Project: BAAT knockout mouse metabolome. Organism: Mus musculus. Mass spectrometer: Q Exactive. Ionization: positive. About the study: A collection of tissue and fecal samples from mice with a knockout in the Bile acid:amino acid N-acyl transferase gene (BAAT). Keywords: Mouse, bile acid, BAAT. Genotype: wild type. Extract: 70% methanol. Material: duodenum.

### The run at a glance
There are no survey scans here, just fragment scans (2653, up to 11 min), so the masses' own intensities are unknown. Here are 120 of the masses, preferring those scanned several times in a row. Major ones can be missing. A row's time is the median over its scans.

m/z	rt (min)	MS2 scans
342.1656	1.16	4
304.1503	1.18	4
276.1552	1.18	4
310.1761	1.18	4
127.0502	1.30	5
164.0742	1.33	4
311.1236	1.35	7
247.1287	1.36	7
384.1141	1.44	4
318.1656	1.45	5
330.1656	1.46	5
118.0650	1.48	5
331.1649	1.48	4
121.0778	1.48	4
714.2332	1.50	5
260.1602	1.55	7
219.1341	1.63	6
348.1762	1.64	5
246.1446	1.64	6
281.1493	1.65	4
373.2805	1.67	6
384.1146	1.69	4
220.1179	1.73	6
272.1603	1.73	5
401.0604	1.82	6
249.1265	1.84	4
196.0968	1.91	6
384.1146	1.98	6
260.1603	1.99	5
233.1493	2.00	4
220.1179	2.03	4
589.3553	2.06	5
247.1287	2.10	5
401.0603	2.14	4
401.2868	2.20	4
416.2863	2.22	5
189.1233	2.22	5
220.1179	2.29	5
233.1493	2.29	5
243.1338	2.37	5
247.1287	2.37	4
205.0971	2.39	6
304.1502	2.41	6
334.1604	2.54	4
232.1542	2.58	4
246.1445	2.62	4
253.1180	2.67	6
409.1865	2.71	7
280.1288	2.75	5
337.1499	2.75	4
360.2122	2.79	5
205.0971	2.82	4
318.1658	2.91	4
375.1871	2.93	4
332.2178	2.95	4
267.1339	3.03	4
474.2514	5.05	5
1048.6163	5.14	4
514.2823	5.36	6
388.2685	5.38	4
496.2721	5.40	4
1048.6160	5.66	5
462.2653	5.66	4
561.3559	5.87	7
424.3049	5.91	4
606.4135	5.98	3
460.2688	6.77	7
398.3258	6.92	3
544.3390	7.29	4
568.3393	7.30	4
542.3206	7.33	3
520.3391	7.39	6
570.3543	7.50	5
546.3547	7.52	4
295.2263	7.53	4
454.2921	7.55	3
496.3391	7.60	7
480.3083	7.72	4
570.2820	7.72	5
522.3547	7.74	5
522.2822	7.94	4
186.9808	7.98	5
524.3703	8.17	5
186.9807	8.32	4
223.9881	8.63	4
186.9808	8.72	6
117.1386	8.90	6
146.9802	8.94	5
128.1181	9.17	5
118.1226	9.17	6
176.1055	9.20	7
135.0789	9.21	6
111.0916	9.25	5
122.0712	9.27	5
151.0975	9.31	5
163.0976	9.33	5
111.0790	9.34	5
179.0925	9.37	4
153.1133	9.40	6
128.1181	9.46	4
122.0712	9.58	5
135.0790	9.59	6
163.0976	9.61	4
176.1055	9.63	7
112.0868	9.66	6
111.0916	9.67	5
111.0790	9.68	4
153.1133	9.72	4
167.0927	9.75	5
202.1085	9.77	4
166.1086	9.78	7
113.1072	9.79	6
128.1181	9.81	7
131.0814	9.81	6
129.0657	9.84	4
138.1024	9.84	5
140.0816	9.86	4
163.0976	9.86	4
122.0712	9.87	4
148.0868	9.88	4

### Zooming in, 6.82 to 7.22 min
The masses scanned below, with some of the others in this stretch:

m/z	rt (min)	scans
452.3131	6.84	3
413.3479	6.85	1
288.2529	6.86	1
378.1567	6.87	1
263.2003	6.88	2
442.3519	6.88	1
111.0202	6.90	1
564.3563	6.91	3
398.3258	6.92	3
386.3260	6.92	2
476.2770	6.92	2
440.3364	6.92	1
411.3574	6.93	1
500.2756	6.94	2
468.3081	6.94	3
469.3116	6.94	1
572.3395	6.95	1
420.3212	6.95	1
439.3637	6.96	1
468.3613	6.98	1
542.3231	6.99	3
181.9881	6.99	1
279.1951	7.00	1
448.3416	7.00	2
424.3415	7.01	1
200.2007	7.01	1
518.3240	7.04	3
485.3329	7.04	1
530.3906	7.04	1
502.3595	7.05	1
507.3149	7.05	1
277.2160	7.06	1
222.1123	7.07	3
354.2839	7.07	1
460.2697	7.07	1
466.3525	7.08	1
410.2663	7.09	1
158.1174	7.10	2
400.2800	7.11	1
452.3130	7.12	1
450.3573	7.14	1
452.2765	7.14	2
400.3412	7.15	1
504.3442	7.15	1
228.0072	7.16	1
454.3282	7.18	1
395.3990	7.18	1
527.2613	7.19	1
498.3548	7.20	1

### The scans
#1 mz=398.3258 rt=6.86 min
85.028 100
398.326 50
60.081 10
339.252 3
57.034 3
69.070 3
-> CAR 16:1, C23H43NO4, [M+H]+; acylcarnitine by its class-specific fragments. Double-bond position and branching are not determined.
Peaks: 398.326: C23H44NO4+ precursor; 85.028: C4H5O2+; 60.081: C3H10N+

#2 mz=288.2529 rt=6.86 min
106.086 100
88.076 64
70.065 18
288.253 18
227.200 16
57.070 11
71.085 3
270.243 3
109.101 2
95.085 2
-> Neutral formula C16H33NO3 ([M+H]+); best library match Lauryl diethanolamide, SMILES CCCCCCCCCCCC(=O)N(CCO)CCO. Chain, branch and double-bond positions are not determined. Compound class: Lipids and lipid-like molecules / Fatty Acyls.
Peaks: 288.253: C16H34NO3+ precursor; 270.243: C16H32NO2+ loss of H2O; 227.200: C14H27O2+ loss of C2H7NO; 109.101: C8H13+; 106.086: C4H12NO2+; 95.085: C7H11+; 88.076: C4H10NO+; 71.085: C5H11+; 70.065: C4H8N+; 57.070: C4H9+

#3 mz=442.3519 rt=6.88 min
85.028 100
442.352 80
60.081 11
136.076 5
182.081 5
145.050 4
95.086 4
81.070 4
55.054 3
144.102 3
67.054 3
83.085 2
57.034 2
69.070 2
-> Level 3: CAR 18:1;O | C25H47NO5 | [M+H]+.
Peaks: 442.352: C25H48NO5+ precursor; 182.081: C9H12NO3+; 136.076: C8H10NO+; 85.028: C4H5O2+; 60.081: C3H10N+

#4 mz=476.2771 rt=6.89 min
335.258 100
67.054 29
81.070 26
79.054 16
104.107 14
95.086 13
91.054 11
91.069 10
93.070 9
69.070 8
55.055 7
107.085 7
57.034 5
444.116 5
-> Level 3: LPE 18:3 | C23H42NO7P | [M+H]+.
Peaks: 335.258: C21H35O3+; 107.085: C8H11+; 95.086: C7H11+; 93.070: C7H9+; 91.054: C7H7+; 81.070: C6H9+; 79.054: C6H7+; 69.070: C5H9+; 67.054: C5H7+; 57.034: C3H5O+; 55.055: C4H7+

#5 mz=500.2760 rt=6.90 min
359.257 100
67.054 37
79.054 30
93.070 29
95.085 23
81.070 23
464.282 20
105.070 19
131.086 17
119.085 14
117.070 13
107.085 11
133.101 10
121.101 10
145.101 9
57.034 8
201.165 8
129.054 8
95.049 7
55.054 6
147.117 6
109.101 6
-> lysophosphatidylethanolamine; LPE 20:5; C25H42NO7P; [M+H]+.
Peaks: 359.257: C23H35O3+; 147.117: C11H15+; 145.101: C11H13+; 133.101: C10H13+; 131.086: C10H11+; 129.054: C6H9O3+; 121.101: C9H13+; 119.085: C9H11+; 117.070: C9H9+; 109.101: C8H13+; 107.085: C8H11+; 105.070: C8H9+; 95.085: C7H11+; 95.049: C6H7O+; 93.070: C7H9+; 81.070: C6H9+; 79.054: C6H7+; 67.054: C5H7+; 57.034: C3H5O+; 55.054: C4H7+

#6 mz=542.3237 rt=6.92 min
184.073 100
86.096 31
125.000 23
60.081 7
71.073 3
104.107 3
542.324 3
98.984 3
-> Lipid: LPC 20:5 (C28H48NO7P, [M+H]+).
Peaks: 542.324: C28H49NO7P+ precursor; 184.073: C5H15NO4P+; 125.000: C2H6O4P+; 86.096: C5H12N+; 60.081: C3H10N+

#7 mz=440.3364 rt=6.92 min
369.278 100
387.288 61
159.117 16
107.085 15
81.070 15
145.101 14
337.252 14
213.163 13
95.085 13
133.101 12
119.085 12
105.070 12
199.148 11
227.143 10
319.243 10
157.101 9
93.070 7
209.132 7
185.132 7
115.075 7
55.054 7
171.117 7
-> [M+NH4]+ of C25H42O5: Cholic Acid, Methyl Ester, COC(=O)CCC(C)C1CCC2C3C(O)CC4CC(O)CCC4(C)C3CC(O)C12C, or an isomer much like it. Likely class: Steroids and steroid derivatives.
Structure candidates for C25H42O5 [M+NH4]+, most likely first: Cholic Acid, Methyl Ester, COC(=O)CCC(C)C1CCC2C3C(O)CC4CC(O)CCC4(C)C3CC(O)C12C (28%); CC(CC(C)C1CCC2C3C(O)CC4CC(O)CCC4(C)C3CC(O)C12C)C(=O)O (6%); COC(=O)CCC(C)C1CC(O)C2C3C(O)CC4CC(O)CCC4(C)C3CCC12C (3%); other (63%)
Peaks: 387.288: C25H39O3+ loss of 2 H2O + NH3; 369.278: C25H37O2+; 337.252: C24H33O+; 227.143: C16H19O+; 213.163: C16H21+; 209.132: C16H17+; 199.148: C15H19+; 185.132: C14H17+; 171.117: C13H15+; 159.117: C12H15+; 157.101: C12H13+; 145.101: C11H13+; 133.101: C10H13+; 119.085: C9H11+; 115.075: C6H11O2+; 107.085: C8H11+; 105.070: C8H9+; 95.085: C7H11+; 93.070: C7H9+; 81.070: C6H9+; 55.054: C4H7+

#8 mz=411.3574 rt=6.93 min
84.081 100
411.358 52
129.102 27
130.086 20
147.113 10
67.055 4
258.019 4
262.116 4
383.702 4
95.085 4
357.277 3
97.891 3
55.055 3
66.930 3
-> Ion C24H47N2O3+, likely [M+H]+ of C24H46N2O3; structure open. Likely class: Carboxylic acids and derivatives.
Peaks: 411.358: C24H47N2O3+ precursor; 147.113: C6H15N2O2+; 130.086: C6H12NO2+; 129.102: C6H13N2O+; 84.081: C5H10N+; 67.055: C5H7+

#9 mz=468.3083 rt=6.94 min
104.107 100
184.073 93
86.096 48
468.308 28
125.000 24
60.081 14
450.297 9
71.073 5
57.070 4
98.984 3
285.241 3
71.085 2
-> lysophosphatidylcholine; LPC 14:0; C22H46NO7P; [M+H]+.
Peaks: 468.308: C22H47NO7P+ precursor; 450.297: C22H45NO6P+ loss of H2O; 184.073: C5H15NO4P+; 125.000: C2H6O4P+; 104.107: C5H14NO+; 86.096: C5H12N+; 60.081: C3H10N+; 57.070: C4H9+

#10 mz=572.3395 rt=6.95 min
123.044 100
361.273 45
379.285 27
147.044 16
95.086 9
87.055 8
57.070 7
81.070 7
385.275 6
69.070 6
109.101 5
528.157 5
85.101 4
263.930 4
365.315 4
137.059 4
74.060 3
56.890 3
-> Ion C29H50NO10+, likely [M+NH4]+ of C29H46O10; structure open.
Structure candidates for C29H46O10 [M+NH4]+, most likely first: O=C(O)CCCCCCCCCCCCCCCCc1cc(O)cc(OC2OC(C(=O)O)C(O)C(O)C2O)c1 (in silico) (17%); other (83%)
Peaks: 379.285: C23H39O4+; 361.273: C23H37O3+; 147.044: C9H7O2+; 123.044: C7H7O2+; 109.101: C8H13+; 95.086: C7H11+; 85.101: C6H13+; 81.070: C6H9+; 69.070: C5H9+; 57.070: C4H9+

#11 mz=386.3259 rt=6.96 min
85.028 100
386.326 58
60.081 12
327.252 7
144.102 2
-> Fragments are those of a acylcarnitine. Mass fits CAR 15:0, C22H43NO4, as [M+H]+.
Peaks: 386.326: C22H44NO4+ precursor; 327.252: C19H35O4+ loss of C3H9N; 85.028: C4H5O2+; 60.081: C3H10N+

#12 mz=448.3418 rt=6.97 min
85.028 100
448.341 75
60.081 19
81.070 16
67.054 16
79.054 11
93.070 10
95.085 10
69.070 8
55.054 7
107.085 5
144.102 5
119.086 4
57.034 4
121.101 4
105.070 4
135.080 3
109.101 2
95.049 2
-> Lipid CAR 20:4 (C27H45NO4, [M+H]+), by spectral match. Class: acylcarnitine.
Peaks: 448.341: C27H46NO4+ precursor; 144.102: C7H14NO2+; 121.101: C9H13+; 119.086: C9H11+; 109.101: C8H13+; 107.085: C8H11+; 105.070: C8H9+; 95.085: C7H11+; 93.070: C7H9+; 85.028: C4H5O2+; 81.070: C6H9+; 79.054: C6H7+; 69.070: C5H9+; 67.054: C5H7+; 60.081: C3H10N+; 57.034: C3H5O+; 55.054: C4H7+

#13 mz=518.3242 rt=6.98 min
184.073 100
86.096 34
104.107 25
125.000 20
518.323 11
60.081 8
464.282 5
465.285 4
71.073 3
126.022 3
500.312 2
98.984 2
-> LPC 18:3, C26H48NO7P, [M+H]+; lysophosphatidylcholine by its class-specific fragments.
Peaks: 518.323: C26H49NO7P+ precursor; 184.073: C5H15NO4P+; 125.000: C2H6O4P+; 104.107: C5H14NO+; 86.096: C5H12N+; 60.081: C3H10N+

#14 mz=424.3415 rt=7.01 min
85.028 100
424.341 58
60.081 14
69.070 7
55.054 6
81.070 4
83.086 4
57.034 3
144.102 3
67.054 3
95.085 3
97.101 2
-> Ion formula C25H46NO4+; adduct and structure open. Likely class: Fatty Acyls.
Peaks: 424.341: C25H46NO4+ precursor; 85.028: C4H5O2+; 83.086: C6H11+; 81.070: C6H9+; 69.070: C5H9+; 60.081: C3H10N+; 55.054: C4H7+

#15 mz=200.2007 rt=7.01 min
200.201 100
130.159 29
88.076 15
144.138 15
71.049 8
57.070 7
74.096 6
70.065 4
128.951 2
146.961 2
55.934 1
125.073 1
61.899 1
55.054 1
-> Ion C12H26NO+, likely [M+H]+ of C12H25NO; structure open.
Structure candidates for C12H25NO [M+H]+, most likely first: N,N-dibutylbutanamide, CCCCN(CCCC)C(=O)CCC (47%); other (53%)
Peaks: 200.201: C12H26NO+ precursor; 144.138: C8H18NO+ loss of C4H8; 130.159: C8H20N+ loss of C4H6O; 88.076: C4H10NO+; 74.096: C4H12N+; 71.049: C4H7O+; 70.065: C4H8N+; 57.070: C4H9+

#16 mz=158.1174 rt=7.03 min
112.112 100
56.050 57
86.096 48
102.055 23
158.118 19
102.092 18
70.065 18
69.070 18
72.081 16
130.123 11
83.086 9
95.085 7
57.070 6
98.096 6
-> Ion C8H16NO2+, likely [M+H]+ of C8H15NO2; structure open.
Structure candidates for C8H15NO2 [M+H]+, most likely first: 2-(ethenylamino)-4-methylpentanoic acid, C=CNC(CC(C)C)C(=O)O (13%); 2-methyl-4-(2-methylpropyl)-1,3-oxazolidin-5-one, CC(C)CC1NC(C)OC1=O (4%); other (83%)
Peaks: 158.118: C8H16NO2+ precursor; 130.123: C7H16NO+ loss of CO; 112.112: C7H14N+ loss of CH2O2; 102.092: C5H12NO+ loss of C3H4O; 102.055: C4H8NO2+ loss of C4H8; 98.096: C6H12N+ loss of C2H4O2; 95.085: C7H11+ loss of CH5NO2; 86.096: C5H12N+ loss of C3H4O2; 83.086: C6H11+ loss of C2H5NO2; 72.081: C4H10N+ loss of C4H6O2; 70.065: C4H8N+ loss of C4H8O2; 69.070: C5H9+ loss of C3H7NO2; 57.070: C4H9+; 56.050: C3H6N+

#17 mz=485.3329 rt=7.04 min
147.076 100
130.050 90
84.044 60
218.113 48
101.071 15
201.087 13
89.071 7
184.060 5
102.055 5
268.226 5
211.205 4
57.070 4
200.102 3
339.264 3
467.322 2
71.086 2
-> Ion C24H45N4O6+, likely [M+H]+ of C24H44N4O6; structure open. Likely class: Carboxylic acids and derivatives.
Structure candidates for C24H44N4O6 [M+H]+, most likely first: CCCCCCCCCCCCCC(=O)NCC(=O)NC(C)C(=O)NC(CCC(N)=O)C(=O)O (49%); other (51%)
Peaks: 268.226: C16H30NO2+; 218.113: C8H16N3O4+; 211.205: C14H27O+; 201.087: C8H13N2O4+; 184.060: C8H10NO4+; 147.076: C5H11N2O3+; 130.050: C5H8NO3+; 102.055: C4H8NO2+; 101.071: C4H9N2O+; 89.071: C3H9N2O+; 84.044: C4H6NO+

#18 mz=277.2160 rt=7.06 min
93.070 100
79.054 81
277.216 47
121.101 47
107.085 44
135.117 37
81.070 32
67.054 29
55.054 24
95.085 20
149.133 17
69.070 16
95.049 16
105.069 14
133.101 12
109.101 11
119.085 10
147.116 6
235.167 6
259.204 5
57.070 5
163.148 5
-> C18H30O3, seen as [M+H-H2O]+: FA 18:3;O. Compound class: fatty acid.
Peaks: 277.216: C18H29O2+ precursor; 259.204: C18H27O+ loss of H2O; 163.148: C12H19+; 149.133: C11H17+; 147.116: C11H15+; 135.117: C10H15+; 133.101: C10H13+; 121.101: C9H13+; 119.085: C9H11+; 109.101: C8H13+; 107.085: C8H11+; 105.069: C8H9+; 95.085: C7H11+; 95.049: C6H7O+; 93.070: C7H9+; 81.070: C6H9+; 79.054: C6H7+; 69.070: C5H9+; 67.054: C5H7+; 57.070: C4H9+; 55.054: C4H7+

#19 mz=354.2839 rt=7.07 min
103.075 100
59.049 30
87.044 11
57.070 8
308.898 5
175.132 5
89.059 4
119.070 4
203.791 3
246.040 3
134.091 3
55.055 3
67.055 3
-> Ion C17H40NO6+, likely [M+NH4]+ of C17H36O6; structure open. Likely class: Organooxygen compounds.
Structure candidates for C17H36O6 [M+NH4]+, most likely first: CCCCOCCOCCOCOCCOCCOCCCC (42%); other (58%)
Peaks: 175.132: C9H19O3+; 103.075: C5H11O2+; 89.059: C4H9O2+; 87.044: C4H7O2+; 59.049: C3H7O+; 57.070: C4H9+

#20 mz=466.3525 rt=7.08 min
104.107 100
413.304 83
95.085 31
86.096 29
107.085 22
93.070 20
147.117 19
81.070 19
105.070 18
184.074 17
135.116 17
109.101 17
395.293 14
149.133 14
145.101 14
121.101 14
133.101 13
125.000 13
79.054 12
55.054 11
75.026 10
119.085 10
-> Best ion formula, uncertain: C27H48NO5+.
Peaks: 413.304: C27H41O3+ loss of 2 H2O + NH3; 395.293: C27H39O2+; 149.133: C11H17+; 147.117: C11H15+; 145.101: C11H13+; 135.116: C10H15+; 133.101: C10H13+; 121.101: C9H13+; 119.085: C9H11+; 109.101: C8H13+; 107.085: C8H11+; 105.070: C8H9+; 104.107: C5H14NO+; 95.085: C7H11+; 93.070: C7H9+; 86.096: C5H12N+; 81.070: C6H9+; 79.054: C6H7+; 55.054: C4H7+

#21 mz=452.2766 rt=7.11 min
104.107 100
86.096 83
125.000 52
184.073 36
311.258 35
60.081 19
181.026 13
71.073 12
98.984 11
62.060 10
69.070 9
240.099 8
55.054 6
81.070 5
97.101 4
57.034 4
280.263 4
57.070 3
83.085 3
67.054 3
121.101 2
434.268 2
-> Ion formula C21H43NO7P+; adduct and structure open. Likely class: Glycerophospholipids.
Peaks: 311.258: C19H35O3+; 240.099: C8H19NO5P+; 184.073: C5H15NO4P+; 181.026: C5H10O5P+; 125.000: C2H6O4P+; 104.107: C5H14NO+; 98.984: H4O4P+; 97.101: C7H13+; 86.096: C5H12N+; 81.070: C6H9+; 69.070: C5H9+; 62.060: C2H8NO+; 60.081: C3H10N+; 57.034: C3H5O+; 55.054: C4H7+

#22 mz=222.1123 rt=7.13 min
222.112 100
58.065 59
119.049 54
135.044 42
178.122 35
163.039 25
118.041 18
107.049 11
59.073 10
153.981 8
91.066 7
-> Ion formula C12H16NO3+; adduct and structure open.
Peaks: 222.112: C12H16NO3+ precursor; 178.122: C11H16NO+ loss of CO2; 163.039: C9H7O3+ loss of C3H9N; 135.044: C8H7O2+ loss of C4H9NO; 119.049: C8H7O+; 118.041: C8H6O+•; 107.049: C7H7O+; 58.065: C3H8N+

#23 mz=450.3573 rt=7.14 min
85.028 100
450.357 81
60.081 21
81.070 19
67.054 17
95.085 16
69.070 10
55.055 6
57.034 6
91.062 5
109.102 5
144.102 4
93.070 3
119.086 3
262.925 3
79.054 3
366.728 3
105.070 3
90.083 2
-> Ion formula C27H48NO4+; adduct and structure open. Likely class: Fatty Acyls.
Peaks: 450.357: C27H48NO4+ precursor; 144.102: C7H14NO2+; 109.102: C8H13+; 95.085: C7H11+; 85.028: C4H5O2+; 81.070: C6H9+; 69.070: C5H9+; 67.054: C5H7+; 60.081: C3H10N+; 57.034: C3H5O+; 55.055: C4H7+

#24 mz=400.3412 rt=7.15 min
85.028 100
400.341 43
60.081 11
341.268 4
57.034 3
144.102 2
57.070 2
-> Ion formula C23H46NO4+; adduct and structure open. Likely class: Fatty Acyls.
Peaks: 400.341: C23H46NO4+ precursor; 341.268: C20H37O4+ loss of C3H9N; 85.028: C4H5O2+; 60.081: C3H10N+

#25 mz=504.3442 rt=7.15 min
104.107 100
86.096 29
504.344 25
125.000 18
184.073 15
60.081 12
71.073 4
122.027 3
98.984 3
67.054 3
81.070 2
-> Ion C26H51NO6P+, likely [M+H]+ of C26H50NO6P; structure open. Likely class: Glycerophospholipids.
Peaks: 504.344: C26H51NO6P+ precursor; 184.073: C5H15NO4P+; 125.000: C2H6O4P+; 104.107: C5H14NO+; 86.096: C5H12N+; 60.081: C3H10N+

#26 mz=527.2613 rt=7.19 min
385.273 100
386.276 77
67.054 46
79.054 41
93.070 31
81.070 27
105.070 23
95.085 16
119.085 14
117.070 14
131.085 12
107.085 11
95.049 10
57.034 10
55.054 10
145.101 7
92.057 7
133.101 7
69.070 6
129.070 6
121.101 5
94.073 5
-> By mass alone: 145.101 C11H13+, 133.101 C10H13+, 131.085 C10H11+, 129.070 C10H9+, 121.101 C9H13+, 119.085 C9H11+, 117.070 C9H9+, 107.085 C8H11+, 105.070 C8H9+, 95.085 C7H11+, 95.049 C6H7O+, 93.070 C7H9+, 81.070 C6H9+, 79.054 C6H7+, 69.070 C5H9+, 67.054 C5H7+, 57.034 C3H5O+, 55.054 C4H7+. No confident formula. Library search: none.

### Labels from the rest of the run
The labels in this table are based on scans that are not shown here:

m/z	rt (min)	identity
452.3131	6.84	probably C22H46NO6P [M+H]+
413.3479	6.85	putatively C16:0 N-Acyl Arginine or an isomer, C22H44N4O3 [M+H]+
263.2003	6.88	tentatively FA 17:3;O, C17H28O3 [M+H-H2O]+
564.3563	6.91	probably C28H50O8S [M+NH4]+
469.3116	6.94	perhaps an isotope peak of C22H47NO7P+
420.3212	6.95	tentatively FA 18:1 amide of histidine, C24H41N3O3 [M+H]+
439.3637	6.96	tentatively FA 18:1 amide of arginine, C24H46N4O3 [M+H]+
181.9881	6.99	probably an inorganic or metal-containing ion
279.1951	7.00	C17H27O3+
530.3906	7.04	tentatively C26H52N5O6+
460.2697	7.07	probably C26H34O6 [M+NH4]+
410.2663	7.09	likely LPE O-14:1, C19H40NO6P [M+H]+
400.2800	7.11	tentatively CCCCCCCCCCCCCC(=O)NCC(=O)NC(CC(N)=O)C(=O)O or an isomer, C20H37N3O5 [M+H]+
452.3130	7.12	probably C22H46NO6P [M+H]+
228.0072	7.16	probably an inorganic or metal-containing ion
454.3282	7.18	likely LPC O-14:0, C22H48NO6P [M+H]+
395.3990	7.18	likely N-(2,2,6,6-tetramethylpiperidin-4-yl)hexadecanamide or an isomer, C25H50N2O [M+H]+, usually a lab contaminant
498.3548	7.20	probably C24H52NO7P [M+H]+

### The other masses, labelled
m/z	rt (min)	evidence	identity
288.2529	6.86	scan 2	putatively Lauryl diethanolamide or an isomer, C16H33NO3 [M+H]+, usually a lab contaminant
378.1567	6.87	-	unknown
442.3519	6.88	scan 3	CAR 18:1;O, C25H47NO5 [M+H]+
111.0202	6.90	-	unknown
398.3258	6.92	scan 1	CAR 16:1, C23H43NO4 [M+H]+
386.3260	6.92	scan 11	CAR 15:0, C22H43NO4 [M+H]+
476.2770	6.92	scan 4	LPE 18:3, C23H42NO7P [M+H]+
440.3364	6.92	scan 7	Cholic Acid, Methyl Ester or an isomer, C25H42O5 [M+NH4]+
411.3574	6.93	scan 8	probably C24H46N2O3 [M+H]+
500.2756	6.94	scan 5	LPE 20:5, C25H42NO7P [M+H]+
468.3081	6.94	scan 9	LPC 14:0, C22H46NO7P [M+H]+
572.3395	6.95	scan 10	probably C29H46O10 [M+NH4]+
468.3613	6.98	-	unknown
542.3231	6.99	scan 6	LPC 20:5, C28H48NO7P [M+H]+
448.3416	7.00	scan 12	putatively CAR 20:4, C27H45NO4 [M+H]+
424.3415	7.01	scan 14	C25H46NO4+
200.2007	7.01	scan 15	probably C12H25NO [M+H]+
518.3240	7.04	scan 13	LPC 18:3, C26H48NO7P [M+H]+
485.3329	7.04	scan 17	probably C24H44N4O6 [M+H]+
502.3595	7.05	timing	probably [M+NH4]+ of the molecule that gives 485.3329 (C24H44N4O6)
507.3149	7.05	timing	probably [M+Na]+ of the molecule that gives 485.3329 (C24H44N4O6)
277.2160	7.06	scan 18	putatively FA 18:3;O, C18H30O3 [M+H-H2O]+
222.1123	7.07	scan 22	C12H16NO3+
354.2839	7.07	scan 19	probably C17H36O6 [M+NH4]+
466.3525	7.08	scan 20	tentatively C27H48NO5+
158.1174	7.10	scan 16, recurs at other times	probably C8H15NO2 [M+H]+ (perhaps background, or a peak's tail)
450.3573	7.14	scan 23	C27H48NO4+
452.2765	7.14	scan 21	C21H43NO7P+
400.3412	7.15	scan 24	C23H46NO4+
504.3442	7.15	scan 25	probably C26H50NO6P [M+H]+
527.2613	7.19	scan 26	unknown

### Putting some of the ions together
- At 7.04 min, 3 masses probably come from one molecule, C24H44N4O6: 485.3329 [M+H]+, 507.3149 [M+Na]+ and 502.3595 [M+NH4]+.